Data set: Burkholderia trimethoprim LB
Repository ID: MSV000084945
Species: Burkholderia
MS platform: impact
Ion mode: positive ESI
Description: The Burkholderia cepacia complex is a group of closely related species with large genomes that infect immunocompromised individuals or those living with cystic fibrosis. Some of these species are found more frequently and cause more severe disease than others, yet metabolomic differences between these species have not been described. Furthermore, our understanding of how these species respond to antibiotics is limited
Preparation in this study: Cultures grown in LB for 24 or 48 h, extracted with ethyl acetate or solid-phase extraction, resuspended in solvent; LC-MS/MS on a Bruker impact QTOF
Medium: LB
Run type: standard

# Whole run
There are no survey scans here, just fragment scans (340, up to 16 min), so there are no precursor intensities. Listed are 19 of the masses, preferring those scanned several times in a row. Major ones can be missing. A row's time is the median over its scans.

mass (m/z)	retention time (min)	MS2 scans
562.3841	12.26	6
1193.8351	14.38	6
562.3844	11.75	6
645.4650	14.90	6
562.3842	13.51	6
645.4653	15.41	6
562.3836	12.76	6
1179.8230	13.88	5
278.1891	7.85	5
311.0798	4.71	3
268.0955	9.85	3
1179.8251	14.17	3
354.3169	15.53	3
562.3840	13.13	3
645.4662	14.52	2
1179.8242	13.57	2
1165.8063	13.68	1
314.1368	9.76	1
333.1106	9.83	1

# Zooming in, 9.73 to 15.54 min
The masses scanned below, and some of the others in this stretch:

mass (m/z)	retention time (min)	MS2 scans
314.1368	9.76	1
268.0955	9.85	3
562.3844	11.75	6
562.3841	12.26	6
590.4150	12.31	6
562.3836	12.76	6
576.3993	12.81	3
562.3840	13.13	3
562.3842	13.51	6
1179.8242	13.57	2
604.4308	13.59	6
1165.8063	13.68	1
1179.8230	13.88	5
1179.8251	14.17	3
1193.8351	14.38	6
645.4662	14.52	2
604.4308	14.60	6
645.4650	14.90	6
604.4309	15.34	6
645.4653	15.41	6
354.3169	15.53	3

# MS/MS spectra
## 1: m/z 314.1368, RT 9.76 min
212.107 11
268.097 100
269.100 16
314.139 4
[M+H]+ of C18H19NO4, probably Coumarin 314, CCOC(=O)c1cc2cc3c4c(c2oc1=O)CCCN4CCC3. (p = 0.88).
Peak assignments:
212.107: C14H14NO+ (loss of C4H6O3)
268.097: C16H14NO3+ (loss of C2H6O)
314.139: C18H20NO4+ precursor
Ranked candidates for C18H19NO4 [M+H]+:
0.88 Coumarin 314, CCOC(=O)c1cc2cc3c4c(c2oc1=O)CCCN4CCC3
0.12 something else

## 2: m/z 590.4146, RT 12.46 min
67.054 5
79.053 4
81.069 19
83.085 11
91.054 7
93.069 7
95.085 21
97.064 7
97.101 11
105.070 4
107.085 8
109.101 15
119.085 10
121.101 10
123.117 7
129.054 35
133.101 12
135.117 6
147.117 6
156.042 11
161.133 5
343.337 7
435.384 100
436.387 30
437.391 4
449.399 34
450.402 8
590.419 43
Tentatively the lipid LPE 26:2 (C31H60NO7P, [M+H]+). (p = 0.68).
Peak assignments:
67.054: C5H7+
79.053: C6H7+
81.069: C6H9+
83.085: C6H11+
91.054: C7H7+
93.069: C7H9+
95.085: C7H11+
97.064: C6H9O+
97.101: C7H13+
105.070: C8H9+
107.085: C8H11+
109.101: C8H13+
119.085: C9H11+
121.101: C9H13+
123.117: C9H15+
129.054: C6H9O3+
133.101: C10H13+
135.117: C10H15+
147.117: C11H15+
156.042: C3H11NO4P+
161.133: C12H17+
343.337: C25H43+
435.384: C28H51O3+ (loss of C3H10NO4P)
449.399: C29H53O3+ (loss of C2H8NO4P)
590.419: C31H61NO7P+ precursor

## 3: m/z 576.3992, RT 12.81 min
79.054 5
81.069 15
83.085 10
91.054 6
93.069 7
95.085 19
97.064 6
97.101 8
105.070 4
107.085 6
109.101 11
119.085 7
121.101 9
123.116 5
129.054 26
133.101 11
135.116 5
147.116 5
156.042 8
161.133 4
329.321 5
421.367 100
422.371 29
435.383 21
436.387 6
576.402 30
Ion formula probably C30H59NO7P+. (p = 0.61).
Peak assignments:
79.054: C6H7+
81.069: C6H9+
83.085: C6H11+
91.054: C7H7+
93.069: C7H9+
95.085: C7H11+
97.064: C6H9O+
97.101: C7H13+
105.070: C8H9+
107.085: C8H11+
109.101: C8H13+
119.085: C9H11+
121.101: C9H13+
123.116: C9H15+
129.054: C6H9O3+
133.101: C10H13+
135.116: C10H15+
147.116: C11H15+
156.042: C3H11NO4P+
161.133: C12H17+
329.321: C24H41+
421.367: C27H49O3+ (loss of C3H10NO4P)
435.383: C28H51O3+ (loss of C2H8NO4P)
576.402: C30H59NO7P+ precursor

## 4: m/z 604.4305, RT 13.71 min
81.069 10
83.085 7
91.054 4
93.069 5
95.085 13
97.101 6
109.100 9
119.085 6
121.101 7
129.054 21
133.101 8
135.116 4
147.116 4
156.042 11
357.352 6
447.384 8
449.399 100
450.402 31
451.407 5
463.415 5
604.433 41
Ion C32H63NO7P+, likely [M+H]+ of C32H62NO7P; structure open. (p = 0.83). Likely class: Glycerophospholipids.
Peak assignments:
81.069: C6H9+
83.085: C6H11+
91.054: C7H7+
93.069: C7H9+
95.085: C7H11+
97.101: C7H13+
109.100: C8H13+
119.085: C9H11+
121.101: C9H13+
129.054: C6H9O3+
133.101: C10H13+
135.116: C10H15+
147.116: C11H15+
156.042: C3H11NO4P+
357.352: C26H45+
447.384: C29H51O3+
449.399: C29H53O3+ (loss of C3H10NO4P)
463.415: C30H55O3+ (loss of C2H8NO4P)
604.433: C32H63NO7P+ precursor
Ranked candidates for C32H62NO7P [M+H]+:
0.18 CCCCCCCCCCCCCCCCC=CCCC=CCCCC(=O)OCC(O)COP(=O)(O)OCCNC (in silico)
0.82 something else

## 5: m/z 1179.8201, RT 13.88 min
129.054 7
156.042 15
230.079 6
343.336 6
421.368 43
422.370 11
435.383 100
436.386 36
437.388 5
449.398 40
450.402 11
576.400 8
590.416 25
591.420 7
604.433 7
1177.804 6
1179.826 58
Tentatively the lipid LPE 26:2 (C31H60NO7P, [2M+H]+). Another ion of the same compound would help confirm this. (p = 0.59).
Peak assignments:
129.054: C6H9O3+
156.042: C3H11NO4P+
343.336: C25H43+
1179.826: C62H121N2O14P2+ precursor

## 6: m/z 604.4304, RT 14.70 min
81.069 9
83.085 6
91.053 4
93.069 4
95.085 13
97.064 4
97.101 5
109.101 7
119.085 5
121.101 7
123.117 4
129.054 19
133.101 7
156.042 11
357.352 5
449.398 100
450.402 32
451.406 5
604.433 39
Ion C32H63NO7P+, likely [M+H]+ of C32H62NO7P; structure open. (p = 0.83). Likely class: Glycerophospholipids.
Peak assignments:
81.069: C6H9+
83.085: C6H11+
91.053: C7H7+
93.069: C7H9+
95.085: C7H11+
97.064: C6H9O+
97.101: C7H13+
109.101: C8H13+
119.085: C9H11+
121.101: C9H13+
123.117: C9H15+
129.054: C6H9O3+
133.101: C10H13+
156.042: C3H11NO4P+
357.352: C26H45+
449.398: C29H53O3+ (loss of C3H10NO4P)
604.433: C32H63NO7P+ precursor
Ranked candidates for C32H62NO7P [M+H]+:
0.18 CCCCCCCCCCCCCCCCC=CCCC=CCCCC(=O)OCC(O)COP(=O)(O)OCCNC (in silico)
0.82 something else

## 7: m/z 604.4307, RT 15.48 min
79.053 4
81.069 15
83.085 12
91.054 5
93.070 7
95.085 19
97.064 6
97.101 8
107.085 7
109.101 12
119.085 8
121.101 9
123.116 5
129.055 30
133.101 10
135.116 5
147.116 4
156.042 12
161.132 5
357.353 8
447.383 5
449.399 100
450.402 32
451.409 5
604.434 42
Ion C32H63NO7P+, likely [M+H]+ of C32H62NO7P; structure open. (p = 0.82). Likely class: Glycerophospholipids.
Peak assignments:
79.053: C6H7+
81.069: C6H9+
83.085: C6H11+
91.054: C7H7+
93.070: C7H9+
95.085: C7H11+
97.064: C6H9O+
97.101: C7H13+
107.085: C8H11+
109.101: C8H13+
119.085: C9H11+
121.101: C9H13+
123.116: C9H15+
129.055: C6H9O3+
133.101: C10H13+
135.116: C10H15+
147.116: C11H15+
156.042: C3H11NO4P+
161.132: C12H17+
357.353: C26H45+
447.383: C29H51O3+
449.399: C29H53O3+ (loss of C3H10NO4P)
604.434: C32H63NO7P+ precursor
Ranked candidates for C32H62NO7P [M+H]+:
0.18 CCCCCCCCCCCCCCCCC=CCCC=CCCCC(=O)OCC(O)COP(=O)(O)OCCNC (in silico)
0.82 something else

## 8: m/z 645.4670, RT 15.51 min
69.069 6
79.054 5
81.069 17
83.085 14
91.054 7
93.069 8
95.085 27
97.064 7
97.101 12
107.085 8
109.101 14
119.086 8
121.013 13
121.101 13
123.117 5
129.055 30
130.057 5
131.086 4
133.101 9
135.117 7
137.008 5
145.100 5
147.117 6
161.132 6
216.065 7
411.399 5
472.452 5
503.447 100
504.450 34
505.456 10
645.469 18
Ion formula probably C37H66NaO7+. (p = 0.52).
Peak assignments:
69.069: C5H9+
79.054: C6H7+
81.069: C6H9+
83.085: C6H11+
91.054: C7H7+
93.069: C7H9+
95.085: C7H11+
97.064: C6H9O+
97.101: C7H13+
107.085: C8H11+
109.101: C8H13+
119.086: C9H11+
121.013: C3H5O5+
121.101: C9H13+
123.117: C9H15+
129.055: C6H9O3+
131.086: C10H11+
133.101: C10H13+
135.117: C10H15+
137.008: C3H5O6+
145.100: C11H13+
147.117: C11H15+
161.132: C12H17+
645.469: C37H66NaO7+ precursor

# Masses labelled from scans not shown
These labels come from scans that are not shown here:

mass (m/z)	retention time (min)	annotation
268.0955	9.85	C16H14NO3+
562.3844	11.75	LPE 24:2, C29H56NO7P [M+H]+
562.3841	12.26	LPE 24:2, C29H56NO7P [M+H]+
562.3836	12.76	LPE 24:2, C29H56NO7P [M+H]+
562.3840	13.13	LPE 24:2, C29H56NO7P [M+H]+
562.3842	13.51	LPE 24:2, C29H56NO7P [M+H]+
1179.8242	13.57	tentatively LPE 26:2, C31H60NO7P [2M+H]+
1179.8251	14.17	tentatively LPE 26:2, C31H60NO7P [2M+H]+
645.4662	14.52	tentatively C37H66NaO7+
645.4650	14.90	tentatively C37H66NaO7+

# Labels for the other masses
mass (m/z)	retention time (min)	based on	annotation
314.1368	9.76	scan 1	likely Coumarin 314, C18H19NO4 [M+H]+, usually a lab contaminant
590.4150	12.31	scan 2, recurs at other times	tentatively LPE 26:2, C31H60NO7P [M+H]+ (perhaps background, or a peak's tail)
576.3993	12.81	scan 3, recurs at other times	tentatively C30H59NO7P+ (perhaps background, or a peak's tail)
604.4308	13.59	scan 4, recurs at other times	probably C32H62NO7P [M+H]+ (perhaps background, or a peak's tail)
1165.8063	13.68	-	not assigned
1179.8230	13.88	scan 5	tentatively LPE 26:2, C31H60NO7P [2M+H]+
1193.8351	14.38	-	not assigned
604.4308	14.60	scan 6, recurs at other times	probably C32H62NO7P [M+H]+ (perhaps background, or a peak's tail)
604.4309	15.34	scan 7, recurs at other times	probably C32H62NO7P [M+H]+ (perhaps background, or a peak's tail)
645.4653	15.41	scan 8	tentatively C37H66NaO7+
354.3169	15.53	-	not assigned